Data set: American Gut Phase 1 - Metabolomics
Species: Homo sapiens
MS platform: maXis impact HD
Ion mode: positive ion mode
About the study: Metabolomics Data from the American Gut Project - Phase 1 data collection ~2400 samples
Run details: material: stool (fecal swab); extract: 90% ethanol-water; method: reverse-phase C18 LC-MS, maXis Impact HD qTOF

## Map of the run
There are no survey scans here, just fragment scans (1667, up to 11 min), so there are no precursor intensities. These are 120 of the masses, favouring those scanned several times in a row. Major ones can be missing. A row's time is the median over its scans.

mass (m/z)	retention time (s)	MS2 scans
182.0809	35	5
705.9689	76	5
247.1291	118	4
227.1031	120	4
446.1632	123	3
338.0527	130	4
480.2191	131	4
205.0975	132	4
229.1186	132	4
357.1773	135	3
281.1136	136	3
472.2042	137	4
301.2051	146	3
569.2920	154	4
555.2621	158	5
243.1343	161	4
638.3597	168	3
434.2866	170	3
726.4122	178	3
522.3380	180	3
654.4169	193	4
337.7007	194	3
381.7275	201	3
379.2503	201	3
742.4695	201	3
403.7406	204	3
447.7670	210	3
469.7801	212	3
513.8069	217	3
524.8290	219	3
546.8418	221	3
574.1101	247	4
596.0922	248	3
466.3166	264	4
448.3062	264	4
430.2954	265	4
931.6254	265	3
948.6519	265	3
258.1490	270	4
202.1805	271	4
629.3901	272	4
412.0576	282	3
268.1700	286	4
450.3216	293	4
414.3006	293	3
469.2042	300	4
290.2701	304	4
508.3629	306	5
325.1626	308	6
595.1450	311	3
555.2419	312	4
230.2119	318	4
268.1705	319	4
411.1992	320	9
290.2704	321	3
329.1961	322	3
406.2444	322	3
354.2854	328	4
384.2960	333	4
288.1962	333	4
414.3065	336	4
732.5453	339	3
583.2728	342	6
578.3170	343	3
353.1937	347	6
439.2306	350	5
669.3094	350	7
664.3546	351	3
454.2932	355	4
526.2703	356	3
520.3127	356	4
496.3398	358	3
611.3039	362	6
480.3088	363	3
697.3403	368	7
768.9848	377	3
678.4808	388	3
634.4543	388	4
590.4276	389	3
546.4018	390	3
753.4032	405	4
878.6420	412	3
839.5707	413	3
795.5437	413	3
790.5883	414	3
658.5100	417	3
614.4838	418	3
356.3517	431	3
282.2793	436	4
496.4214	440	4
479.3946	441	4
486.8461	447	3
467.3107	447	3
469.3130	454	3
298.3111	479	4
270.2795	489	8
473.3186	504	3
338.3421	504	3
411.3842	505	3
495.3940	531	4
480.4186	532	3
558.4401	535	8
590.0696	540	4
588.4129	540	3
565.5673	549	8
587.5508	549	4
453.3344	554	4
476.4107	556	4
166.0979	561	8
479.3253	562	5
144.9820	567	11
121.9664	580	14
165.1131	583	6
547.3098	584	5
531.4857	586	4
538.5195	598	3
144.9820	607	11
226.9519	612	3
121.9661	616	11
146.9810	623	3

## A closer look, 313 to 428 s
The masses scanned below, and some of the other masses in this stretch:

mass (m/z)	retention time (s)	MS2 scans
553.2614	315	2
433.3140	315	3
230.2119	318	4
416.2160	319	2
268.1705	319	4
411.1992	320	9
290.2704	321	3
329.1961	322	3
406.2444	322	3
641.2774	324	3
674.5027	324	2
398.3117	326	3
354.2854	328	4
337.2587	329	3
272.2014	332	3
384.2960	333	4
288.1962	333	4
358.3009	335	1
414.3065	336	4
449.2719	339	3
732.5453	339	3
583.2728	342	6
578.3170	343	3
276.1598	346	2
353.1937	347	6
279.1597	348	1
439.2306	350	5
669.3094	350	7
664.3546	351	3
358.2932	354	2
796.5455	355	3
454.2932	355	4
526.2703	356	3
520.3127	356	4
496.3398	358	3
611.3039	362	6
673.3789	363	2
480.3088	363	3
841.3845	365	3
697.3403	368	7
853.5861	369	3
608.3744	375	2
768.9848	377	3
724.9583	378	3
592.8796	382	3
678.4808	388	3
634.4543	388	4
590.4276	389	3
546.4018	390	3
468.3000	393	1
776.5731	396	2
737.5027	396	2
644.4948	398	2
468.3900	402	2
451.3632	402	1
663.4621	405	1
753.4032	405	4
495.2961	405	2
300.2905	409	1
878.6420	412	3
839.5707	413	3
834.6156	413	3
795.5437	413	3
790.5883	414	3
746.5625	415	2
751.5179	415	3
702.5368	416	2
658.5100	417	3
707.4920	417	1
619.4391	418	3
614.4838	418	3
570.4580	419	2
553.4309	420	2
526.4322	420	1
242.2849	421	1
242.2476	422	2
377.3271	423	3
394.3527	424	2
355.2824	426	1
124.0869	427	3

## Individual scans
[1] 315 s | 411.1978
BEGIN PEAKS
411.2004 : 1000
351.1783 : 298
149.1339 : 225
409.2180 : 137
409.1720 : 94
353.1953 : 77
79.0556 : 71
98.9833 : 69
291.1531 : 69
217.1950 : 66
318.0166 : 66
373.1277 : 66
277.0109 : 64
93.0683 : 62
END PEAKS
The ion is C19H32NaO8+. A better scan would help confirm this.

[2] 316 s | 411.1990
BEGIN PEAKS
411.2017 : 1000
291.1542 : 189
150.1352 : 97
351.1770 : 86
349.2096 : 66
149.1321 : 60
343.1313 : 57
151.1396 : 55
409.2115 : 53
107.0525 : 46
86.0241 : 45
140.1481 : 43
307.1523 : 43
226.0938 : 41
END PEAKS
Losses from the precursor: C2H4O2 to 351.1770. Low-mass fragments fit 149.1321 C11H17+, 86.0241 C3H4NO2+.

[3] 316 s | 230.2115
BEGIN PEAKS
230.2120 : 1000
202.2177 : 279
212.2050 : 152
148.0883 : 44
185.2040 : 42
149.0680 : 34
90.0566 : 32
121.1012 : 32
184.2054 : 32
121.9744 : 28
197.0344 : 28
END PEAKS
The ion is C13H28NO2+. A better scan would help confirm this.

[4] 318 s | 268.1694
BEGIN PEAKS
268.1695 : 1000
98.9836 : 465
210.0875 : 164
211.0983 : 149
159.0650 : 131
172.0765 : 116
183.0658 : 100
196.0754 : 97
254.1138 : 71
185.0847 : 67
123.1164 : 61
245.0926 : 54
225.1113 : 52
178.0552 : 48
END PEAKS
Reads as metal adduct ion. Estimated probability 0.64.

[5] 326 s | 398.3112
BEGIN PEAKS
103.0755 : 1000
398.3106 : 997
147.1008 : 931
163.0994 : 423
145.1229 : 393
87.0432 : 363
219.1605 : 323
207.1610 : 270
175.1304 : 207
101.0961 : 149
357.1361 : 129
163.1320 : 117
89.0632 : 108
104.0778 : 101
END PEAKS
Tentative composition C19H44NO7+. Estimated probability 0.77.
Peaks: 398.3106: C19H44NO7+ (precursor); 207.1610: C13H21NO+•; 163.1320: C8H19O3+; 163.0994: C10H13NO+•; 147.1008: C7H15O3+; 145.1229: C8H17O2+; 103.0755: C5H11O2+; 101.0961: C6H13O+; 87.0432: C4H7O2+

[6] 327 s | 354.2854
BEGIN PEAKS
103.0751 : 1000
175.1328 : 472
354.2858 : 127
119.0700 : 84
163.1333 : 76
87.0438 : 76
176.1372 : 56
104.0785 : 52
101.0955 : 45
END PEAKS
Tentatively CCCCOCCOCCOCOCCOCCOCCCC (C17H36O6, [M+NH4]+). Estimated probability 0.60.
Peaks: 354.2858: C17H40NO6+ (precursor); 175.1328: C9H19O3+; 163.1333: C8H19O3+ loss of C9H21NO3; 119.0700: C5H11O3+; 103.0751: C5H11O2+; 101.0955: C6H13O+; 87.0438: C4H7O2+
Candidates for C17H36O6 [M+NH4]+, with the chance of each: CCCCOCCOCCOCOCCOCCOCCCC (60%); not listed (40%)

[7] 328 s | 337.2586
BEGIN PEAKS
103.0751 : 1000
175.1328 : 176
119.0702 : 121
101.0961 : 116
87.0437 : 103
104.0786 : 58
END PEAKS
Appears at about the same time as scan 6, and together they fit one molecule, C17H36O6, as [M+NH4]+ there and [M+H]+ here. So this ion is probably C17H37O6+.
Peaks: 175.1328: C9H19O3+ loss of C8H18O3; 119.0702: C5H11O3+; 103.0751: C5H11O2+; 101.0961: C6H13O+; 87.0437: C4H7O2+
Candidates for C17H36O6 [M+H]+, with the chance of each: CCCCOCCOCCOCOCCOCCOCCCC (47%); CC(C)COCCOCCOCOCCOCCOCC(C)C (12%); not listed (41%)

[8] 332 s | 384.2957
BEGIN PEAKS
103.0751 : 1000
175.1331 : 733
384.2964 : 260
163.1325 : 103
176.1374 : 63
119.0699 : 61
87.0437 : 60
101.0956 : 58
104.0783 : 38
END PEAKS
C18H42NO7+; most likely C18H38O7 as [M+NH4]+. No structure assigned. Estimated probability 0.92.
Peaks: 384.2964: C18H42NO7+ (precursor); 175.1331: C9H19O3+; 163.1325: C8H19O3+; 119.0699: C5H11O3+; 103.0751: C5H11O2+; 101.0956: C6H13O+; 87.0437: C4H7O2+
Candidates for C18H38O7 [M+NH4]+, with the chance of each: CCCCOCCOCCOCOCOCCOCCOCCCC (in silico) (21%); not listed (79%)

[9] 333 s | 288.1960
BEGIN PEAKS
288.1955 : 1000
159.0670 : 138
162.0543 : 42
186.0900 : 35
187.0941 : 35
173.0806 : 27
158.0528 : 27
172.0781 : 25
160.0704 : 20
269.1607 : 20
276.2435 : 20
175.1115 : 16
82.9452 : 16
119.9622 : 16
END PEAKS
The ion is C18H26NO2+. Estimated probability 0.92. Likely class: Quinolines and derivatives.
Peaks: 288.1955: C18H26NO2+ (precursor); 186.0900: C12H12NO+ loss of C6H14O; 175.1115: C12H15O+ loss of C6H11NO; 162.0543: C9H8NO2+ loss of C9H18; 159.0670: C10H9NO+•

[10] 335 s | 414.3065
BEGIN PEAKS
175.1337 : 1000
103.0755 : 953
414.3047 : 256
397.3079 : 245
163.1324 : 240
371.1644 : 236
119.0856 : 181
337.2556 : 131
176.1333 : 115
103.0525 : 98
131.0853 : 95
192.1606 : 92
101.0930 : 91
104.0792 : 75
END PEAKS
Low-mass fragments fit 163.1324 C8H19O3+, 131.0853 C10H11+, 119.0856 C9H11+, 103.0755 C5H11O2+.

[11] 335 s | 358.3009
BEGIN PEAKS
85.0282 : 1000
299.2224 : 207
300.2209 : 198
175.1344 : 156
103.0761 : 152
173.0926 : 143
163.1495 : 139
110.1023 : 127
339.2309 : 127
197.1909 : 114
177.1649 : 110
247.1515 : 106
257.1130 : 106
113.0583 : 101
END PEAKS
Low-mass fragments fit 103.0761 C5H11O2+, 85.0282 C4H5O2+.

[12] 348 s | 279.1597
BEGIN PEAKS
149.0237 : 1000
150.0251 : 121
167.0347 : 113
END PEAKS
No confident match or formula.

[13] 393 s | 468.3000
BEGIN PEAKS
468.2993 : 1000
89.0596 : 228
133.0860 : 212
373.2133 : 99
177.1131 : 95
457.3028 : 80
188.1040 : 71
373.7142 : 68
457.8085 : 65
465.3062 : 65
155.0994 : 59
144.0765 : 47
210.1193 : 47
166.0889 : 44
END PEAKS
Low-mass fragments fit 89.0596 C4H9O2+.

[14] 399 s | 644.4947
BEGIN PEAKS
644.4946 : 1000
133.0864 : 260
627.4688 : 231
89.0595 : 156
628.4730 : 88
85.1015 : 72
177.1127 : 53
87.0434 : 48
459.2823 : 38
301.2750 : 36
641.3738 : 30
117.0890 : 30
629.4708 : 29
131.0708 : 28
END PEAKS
C32H70NO11+; most likely C32H66O11 as [M+NH4]+. No structure assigned. Estimated probability 0.94.
Peaks: 644.4946: C32H70NO11+ (precursor); 627.4688: C32H67O11+ loss of NH3; 131.0708: C6H11O3+; 89.0595: C4H9O2+; 87.0434: C4H7O2+; 85.1015: C6H13+
Candidates for C32H66O11 [M+NH4]+, with the chance of each: CCCCCCCCCCCCOCCOCCOCCOCCOCCOCCOCCOCCOCCOCCO (51%); not listed (49%)

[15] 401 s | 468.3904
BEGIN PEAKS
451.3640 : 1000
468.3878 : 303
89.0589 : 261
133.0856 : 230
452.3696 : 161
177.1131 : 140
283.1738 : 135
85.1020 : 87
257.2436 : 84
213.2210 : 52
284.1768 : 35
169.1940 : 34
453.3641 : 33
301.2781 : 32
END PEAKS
[M+NH4]+ of C24H50O7; a weak lead is Hexaethylene glycol monododecyl ether, CCCCCCCCCCCCOCCOCCOCCOCCOCCOCCO or something close to it. Estimated probability 0.70. Likely class: Organooxygen compounds.
Peaks: 468.3878: C24H54NO7+ (precursor); 451.3640: C24H51O7+ loss of NH3; 283.1738: C12H27O7+ loss of C12H27N; 213.2210: C14H29O+

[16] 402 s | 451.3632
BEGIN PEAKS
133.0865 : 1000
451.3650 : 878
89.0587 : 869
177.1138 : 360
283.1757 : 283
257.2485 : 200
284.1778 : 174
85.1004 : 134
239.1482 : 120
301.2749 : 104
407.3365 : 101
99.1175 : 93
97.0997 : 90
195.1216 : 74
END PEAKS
Comes out with scan 15, and together they fit one molecule, C24H50O7, as [M+NH4]+ there and [M+H]+ here. The ion is then C24H51O7+.
Peaks: 451.3650: C24H51O7+ (precursor); 407.3365: C22H47O6+ loss of C2H4O; 301.2749: C18H37O3+ loss of C6H14O4; 283.1757: C12H27O7+ loss of C12H24; 257.2485: C16H33O2+ loss of C8H18O5; 239.1482: C10H23O6+; 195.1216: C8H19O5+; 99.1175: C7H15+; 85.1004: C6H13+

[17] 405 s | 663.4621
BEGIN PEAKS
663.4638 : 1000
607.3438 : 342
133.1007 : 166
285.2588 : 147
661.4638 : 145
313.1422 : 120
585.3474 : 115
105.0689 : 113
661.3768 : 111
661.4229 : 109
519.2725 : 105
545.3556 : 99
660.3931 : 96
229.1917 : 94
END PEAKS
Low-mass fragments fit 105.0689 C8H9+.

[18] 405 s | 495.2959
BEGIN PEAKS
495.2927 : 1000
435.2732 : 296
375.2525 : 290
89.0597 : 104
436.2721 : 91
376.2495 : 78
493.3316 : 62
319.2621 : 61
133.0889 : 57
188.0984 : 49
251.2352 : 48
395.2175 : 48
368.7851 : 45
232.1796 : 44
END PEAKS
C25H44NaO8+; most likely C25H44O8 as [M+Na]+. No structure assigned. A better scan would help confirm this. Estimated probability 0.76.
Peaks: 495.2927: C25H44NaO8+ (precursor); 375.2525: C23H35O4+; 89.0597: C4H9O2+

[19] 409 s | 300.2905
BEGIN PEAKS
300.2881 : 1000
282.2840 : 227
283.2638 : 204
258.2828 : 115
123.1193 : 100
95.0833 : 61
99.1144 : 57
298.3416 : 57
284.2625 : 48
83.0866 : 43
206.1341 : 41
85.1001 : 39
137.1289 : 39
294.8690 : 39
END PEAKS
The ion is C18H38NO2+.

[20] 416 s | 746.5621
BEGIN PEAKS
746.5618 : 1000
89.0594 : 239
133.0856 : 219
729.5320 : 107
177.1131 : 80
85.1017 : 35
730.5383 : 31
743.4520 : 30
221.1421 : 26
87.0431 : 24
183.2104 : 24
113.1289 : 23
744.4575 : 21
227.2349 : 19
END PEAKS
C37H80NO13+; most likely C37H76O13 as [M+NH4]+. No structure assigned. Estimated probability 0.93. Likely class: Organooxygen compounds.
Peaks: 746.5618: C37H80NO13+ (precursor); 729.5320: C37H77O13+ loss of NH3; 183.2104: C13H27+; 89.0594: C4H9O2+; 87.0431: C4H7O2+; 85.1017: C6H13+
Candidates for C37H76O13 [M+NH4]+, with the chance of each: CCCCCCCCCCCCCOCCOCCOCCOCCOCCOCCOCCOCCOCCOCCOCCOCCO (34%); CC(C)CCCCCCCCCCOCCOCCOCCOCCOCCOCCOCCOCCOCCOCCOCCOCCO (6%); not listed (60%)

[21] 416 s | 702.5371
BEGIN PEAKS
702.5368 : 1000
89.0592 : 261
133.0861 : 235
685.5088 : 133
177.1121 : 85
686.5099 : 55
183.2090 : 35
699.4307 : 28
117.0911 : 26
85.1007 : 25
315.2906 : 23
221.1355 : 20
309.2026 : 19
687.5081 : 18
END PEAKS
[M+NH4]+ of C35H72O12; a weak lead is CCCCCCCCCCCCCOCCOCCOCCOCCOCCOCCOCCOCCOCCOCCOCCO or something close to it. Estimated probability 0.52. Likely class: Organooxygen compounds.
Peaks: 702.5368: C35H76NO12+ (precursor); 685.5088: C35H73O12+ loss of NH3; 117.0911: C6H13O2+; 89.0592: C4H9O2+; 85.1007: C6H13+
Candidates for C35H72O12 [M+NH4]+, with the chance of each: CCCCCCCCCCCCCOCCOCCOCCOCCOCCOCCOCCOCCOCCOCCOCCO (41%); CC(C)CCCCCCCCCCOCCOCCOCCOCCOCCOCCOCCOCCOCCOCCOCCO (7%); not listed (52%)

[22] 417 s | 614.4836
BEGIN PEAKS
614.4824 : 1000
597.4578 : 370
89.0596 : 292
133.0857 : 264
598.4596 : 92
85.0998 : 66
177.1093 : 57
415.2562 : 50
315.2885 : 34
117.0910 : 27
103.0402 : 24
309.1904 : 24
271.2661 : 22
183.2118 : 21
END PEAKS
[M+NH4]+ of C31H64O10; a weak lead is CCCCCCCCCCCCCOCCOCCOCCOCCOCCOCCOCCOCCOCCO or something close to it. Estimated probability 0.51.
Peaks: 614.4824: C31H68NO10+ (precursor); 597.4578: C31H65O10+ loss of NH3; 315.2885: C19H39O3+; 309.1904: C14H29O7+; 117.0910: C6H13O2+; 89.0596: C4H9O2+
Candidates for C31H64O10 [M+NH4]+, with the chance of each: CCCCCCCCCCCCCOCCOCCOCCOCCOCCOCCOCCOCCOCCO (37%); CC(C)CCCCCCCCCCOCCOCCOCCOCCOCCOCCOCCOCCOCCO (6%); CCCCCCCCCCC(C)COCCOCCOCCOCCOCCOCCOCCOCCOCCO (4%); not listed (53%)

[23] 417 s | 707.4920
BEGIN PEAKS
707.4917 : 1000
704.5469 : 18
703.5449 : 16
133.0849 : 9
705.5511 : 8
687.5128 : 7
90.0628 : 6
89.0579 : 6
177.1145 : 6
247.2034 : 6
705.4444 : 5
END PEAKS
Elutes with scan 21, and together they fit one molecule, C35H72O12, as [M+NH4]+ there and [M+Na]+ here. That would make the ion C35H72NaO12+.

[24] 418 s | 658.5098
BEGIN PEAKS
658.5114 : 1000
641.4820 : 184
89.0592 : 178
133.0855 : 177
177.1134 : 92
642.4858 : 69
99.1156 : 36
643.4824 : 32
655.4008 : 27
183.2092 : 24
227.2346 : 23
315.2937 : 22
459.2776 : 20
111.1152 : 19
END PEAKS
The ion is C33H72NO11+. Estimated probability 0.99.
Peaks: 658.5114: C33H72NO11+ (precursor); 641.4820: C33H69O11+ loss of NH3; 459.2776: C20H43O11+ loss of C13H29N; 183.2092: C13H27+; 89.0592: C4H9O2+

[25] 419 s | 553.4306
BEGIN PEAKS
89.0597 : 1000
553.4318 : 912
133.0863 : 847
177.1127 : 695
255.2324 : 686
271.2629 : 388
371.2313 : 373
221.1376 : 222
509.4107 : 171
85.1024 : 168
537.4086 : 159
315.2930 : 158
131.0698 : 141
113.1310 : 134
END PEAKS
C29H61O9+; most likely C29H60O9 as [M+H]+. No structure assigned. Estimated probability 0.91.
Peaks: 553.4318: C29H61O9+ (precursor); 271.2629: C17H35O2+; 255.2324: C16H31O2+; 221.1376: C10H21O5+; 131.0698: C6H11O3+; 89.0597: C4H9O2+
Candidates for C29H60O9 [M+H]+, with the chance of each: CCCCCCCCCCCCCOCCOCCOCCOCCOCCOCCOCCOCCO (23%); not listed (77%)

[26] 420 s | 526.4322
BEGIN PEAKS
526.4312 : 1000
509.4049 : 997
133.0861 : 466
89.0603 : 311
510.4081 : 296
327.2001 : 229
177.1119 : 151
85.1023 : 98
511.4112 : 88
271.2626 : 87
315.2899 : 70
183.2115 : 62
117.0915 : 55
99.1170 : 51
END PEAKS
C27H60NO8+; most likely C27H56O8 as [M+NH4]+. No structure assigned. Estimated probability 0.91. Likely class: Organooxygen compounds.
Peaks: 526.4312: C27H60NO8+ (precursor); 509.4049: C27H57O8+ loss of NH3; 327.2001: C14H31O8+ loss of C13H29N; 271.2626: C17H35O2+; 183.2115: C13H27+; 117.0915: C6H13O2+; 99.1170: C7H15+
Candidates for C27H56O8 [M+NH4]+, with the chance of each: CCCCCCCCCCCCCOCCOCCOCCOCCOCCOCCOCCO (23%); CC(C)CCCCCCCCCCOCCOCCOCCOCCOCCOCCOCCO (16%); not listed (61%)

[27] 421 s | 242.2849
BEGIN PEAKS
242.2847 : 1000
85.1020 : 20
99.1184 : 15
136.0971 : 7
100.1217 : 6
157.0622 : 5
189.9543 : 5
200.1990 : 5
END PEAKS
Tentative composition C16H36N+.

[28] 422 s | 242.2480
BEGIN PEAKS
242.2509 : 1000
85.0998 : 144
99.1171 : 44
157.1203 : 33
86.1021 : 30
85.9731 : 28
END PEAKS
Tentative composition C15H32NO+.

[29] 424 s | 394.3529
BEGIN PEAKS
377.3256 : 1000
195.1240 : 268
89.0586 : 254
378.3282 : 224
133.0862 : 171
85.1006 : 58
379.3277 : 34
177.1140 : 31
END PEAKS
C21H48NO5+; most likely C21H44O5 as [M+NH4]+. No structure assigned. Estimated probability 0.90.
Peaks: 377.3256: C21H45O5+ loss of NH3; 85.1006: C6H13+
Candidates for C21H44O5 [M+NH4]+, with the chance of each: 2-[2-[2-(2-tridecoxyethoxy)ethoxy]ethoxy]ethanol, CCCCCCCCCCCCCOCCOCCOCCOCCO (25%); 2-[2-[2-[2-(11-methyldodecoxy)ethoxy]ethoxy]ethoxy]ethanol, CC(C)CCCCCCCCCCOCCOCCOCCOCCO (3%); not listed (72%)

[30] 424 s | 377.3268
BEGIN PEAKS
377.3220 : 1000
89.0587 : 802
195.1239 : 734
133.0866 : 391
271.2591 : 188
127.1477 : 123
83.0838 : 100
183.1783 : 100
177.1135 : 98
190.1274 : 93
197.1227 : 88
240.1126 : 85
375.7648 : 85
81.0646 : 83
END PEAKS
Elutes with scan 29, and together they fit one molecule, C21H44O5, as [M+NH4]+ there and [M+H]+ here. From this scan alone: Low-mass fragments fit 127.1477 C9H19+, 89.0587 C4H9O2+.

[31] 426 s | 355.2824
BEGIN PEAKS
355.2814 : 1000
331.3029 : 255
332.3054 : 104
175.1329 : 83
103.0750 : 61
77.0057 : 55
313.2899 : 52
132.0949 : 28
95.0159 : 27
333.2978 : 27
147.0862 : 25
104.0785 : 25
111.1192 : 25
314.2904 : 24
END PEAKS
Tentative composition C21H39O4+. A better scan would help confirm this.

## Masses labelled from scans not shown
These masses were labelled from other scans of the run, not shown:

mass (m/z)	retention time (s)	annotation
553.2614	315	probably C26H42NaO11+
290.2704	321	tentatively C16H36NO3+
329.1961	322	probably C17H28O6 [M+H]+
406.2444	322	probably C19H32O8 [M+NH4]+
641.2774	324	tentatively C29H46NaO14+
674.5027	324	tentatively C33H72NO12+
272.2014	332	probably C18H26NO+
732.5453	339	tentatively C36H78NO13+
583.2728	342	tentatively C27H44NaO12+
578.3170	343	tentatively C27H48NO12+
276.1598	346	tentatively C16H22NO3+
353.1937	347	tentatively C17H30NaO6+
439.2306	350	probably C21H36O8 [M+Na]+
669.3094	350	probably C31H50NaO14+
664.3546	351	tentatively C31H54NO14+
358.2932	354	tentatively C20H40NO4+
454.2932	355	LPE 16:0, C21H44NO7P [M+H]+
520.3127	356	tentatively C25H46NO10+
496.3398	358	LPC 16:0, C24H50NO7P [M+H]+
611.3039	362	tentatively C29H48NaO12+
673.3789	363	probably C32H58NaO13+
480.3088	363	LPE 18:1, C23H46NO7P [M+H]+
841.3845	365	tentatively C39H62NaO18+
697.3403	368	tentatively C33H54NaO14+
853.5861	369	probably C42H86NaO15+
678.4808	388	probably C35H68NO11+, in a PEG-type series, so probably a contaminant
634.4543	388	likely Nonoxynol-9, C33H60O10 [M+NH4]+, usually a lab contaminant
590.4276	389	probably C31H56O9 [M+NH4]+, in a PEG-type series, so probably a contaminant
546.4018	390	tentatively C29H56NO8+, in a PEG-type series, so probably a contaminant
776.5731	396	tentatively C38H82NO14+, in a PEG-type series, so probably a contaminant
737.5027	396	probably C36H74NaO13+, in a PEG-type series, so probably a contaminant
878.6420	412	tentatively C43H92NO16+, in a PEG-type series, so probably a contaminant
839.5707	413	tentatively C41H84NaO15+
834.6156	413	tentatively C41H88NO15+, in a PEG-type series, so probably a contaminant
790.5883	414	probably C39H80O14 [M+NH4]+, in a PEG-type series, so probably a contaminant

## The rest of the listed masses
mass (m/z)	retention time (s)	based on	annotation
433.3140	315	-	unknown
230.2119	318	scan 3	probably C13H28NO2+
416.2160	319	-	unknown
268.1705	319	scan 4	probably a metal adduct ion
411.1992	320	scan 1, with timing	probably [M+Na]+ of the molecule that gives 406.2444 (C19H32O8)
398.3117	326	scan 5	tentatively C19H44NO7+
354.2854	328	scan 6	tentatively CCCCOCCOCCOCOCCOCCOCCCC, C17H36O6 [M+NH4]+, usually a lab contaminant
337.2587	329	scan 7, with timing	probably [M+H]+ of the molecule that gives 354.2854 (tentatively CCCCOCCOCCOCOCCOCCOCCCC), usually a lab contaminant
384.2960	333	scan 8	probably C18H38O7 [M+NH4]+
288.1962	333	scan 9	C18H26NO2+
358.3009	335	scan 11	unknown
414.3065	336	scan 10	unknown
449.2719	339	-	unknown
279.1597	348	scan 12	unknown
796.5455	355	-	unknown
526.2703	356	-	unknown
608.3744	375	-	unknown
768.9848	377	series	likely a PEG-type polymer or detergent, in a series with steps of C2H4O
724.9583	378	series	likely a PEG-type polymer or detergent, in a series with steps of C2H4O
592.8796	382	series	likely a PEG-type polymer or detergent, in a series with steps of C2H4O
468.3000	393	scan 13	unknown
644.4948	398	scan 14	probably C32H66O11 [M+NH4]+, in a PEG-type series, so probably a contaminant
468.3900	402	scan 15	tentatively Hexaethylene glycol monododecyl ether or an isomer, C24H50O7 [M+NH4]+, usually a lab contaminant
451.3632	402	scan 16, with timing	probably [M+H]+ of the molecule that gives 468.3900 (tentatively Hexaethylene glycol monododecyl ether or an isomer), usually a lab contaminant
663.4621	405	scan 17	unknown
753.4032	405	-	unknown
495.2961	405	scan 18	probably C25H44O8 [M+Na]+
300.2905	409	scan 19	probably C18H38NO2+
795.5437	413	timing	probably [M+Na]+ of the molecule that gives 790.5883 (C39H80O14), in a PEG-type series, so probably a contaminant
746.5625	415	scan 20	probably C37H76O13 [M+NH4]+, in a PEG-type series, so probably a contaminant
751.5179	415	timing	probably [M+Na]+ of the molecule that gives 746.5625 (C37H76O13), in a PEG-type series, so probably a contaminant
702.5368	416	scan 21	tentatively CCCCCCCCCCCCCOCCOCCOCCOCCOCCOCCOCCOCCOCCOCCOCCO or an isomer, C35H72O12 [M+NH4]+, usually a lab contaminant
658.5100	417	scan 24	C33H72NO11+, in a PEG-type series, so probably a contaminant
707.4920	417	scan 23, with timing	probably [M+Na]+ of the molecule that gives 702.5368 (C35H72O12), usually a lab contaminant
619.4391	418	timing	probably [M+Na]+ of the molecule that gives 614.4838 (tentatively CCCCCCCCCCCCCOCCOCCOCCOCCOCCOCCOCCOCCOCCO or an isomer), usually a lab contaminant
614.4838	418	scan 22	tentatively CCCCCCCCCCCCCOCCOCCOCCOCCOCCOCCOCCOCCOCCO or an isomer, C31H64O10 [M+NH4]+, usually a lab contaminant
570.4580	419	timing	probably [M+NH4]+ of the molecule that gives 553.4309 (C29H60O9)
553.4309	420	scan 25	probably C29H60O9 [M+H]+
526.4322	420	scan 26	probably C27H56O8 [M+NH4]+, in a PEG-type series, so probably a contaminant
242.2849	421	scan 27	tentatively C16H36N+
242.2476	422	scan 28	tentatively C15H32NO+
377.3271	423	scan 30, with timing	probably [M+H]+ of the molecule that gives 394.3527 (C21H44O5)
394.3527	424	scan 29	probably C21H44O5 [M+NH4]+
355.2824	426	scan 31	tentatively C21H39O4+
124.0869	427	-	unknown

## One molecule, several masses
- At 322 s, 2 masses probably come from one molecule, C19H32O8: 406.2444 [M+NH4]+ and 411.1992 [M+Na]+.
- At 328 s, 2 masses probably come from one molecule, tentatively CCCCOCCOCCOCOCCOCCOCCCC (C17H36O6), usually a lab contaminant: 354.2854 [M+NH4]+ and 337.2587 [M+H]+.
- At 402 s, 2 masses probably come from one molecule, tentatively Hexaethylene glycol monododecyl ether or an isomer (C24H50O7), usually a lab contaminant: 468.3900 [M+NH4]+ and 451.3632 [M+H]+.
- At 414 s, 2 masses probably come from one molecule, C39H80O14, in a PEG-type series, so probably a contaminant: 790.5883 [M+NH4]+ and 795.5437 [M+Na]+.
- At 415 s, 2 masses probably come from one molecule, C37H76O13, in a PEG-type series, so probably a contaminant: 746.5625 [M+NH4]+ and 751.5179 [M+Na]+.
- At 416 s, 2 masses probably come from one molecule, tentatively CCCCCCCCCCCCCOCCOCCOCCOCCOCCOCCOCCOCCOCCOCCOCCO or an isomer (C35H72O12), usually a lab contaminant: 702.5368 [M+NH4]+ and 707.4920 [M+Na]+.
- At 418 s, 2 masses probably come from one molecule, tentatively CCCCCCCCCCCCCOCCOCCOCCOCCOCCOCCOCCOCCOCCO or an isomer (C31H64O10), usually a lab contaminant: 614.4838 [M+NH4]+ and 619.4391 [M+Na]+.
- At 420 s, 2 masses probably come from one molecule, C29H60O9: 553.4309 [M+H]+ and 570.4580 [M+NH4]+.
- At 424 s, 2 masses probably come from one molecule, C21H44O5: 394.3527 [M+NH4]+ and 377.3271 [M+H]+.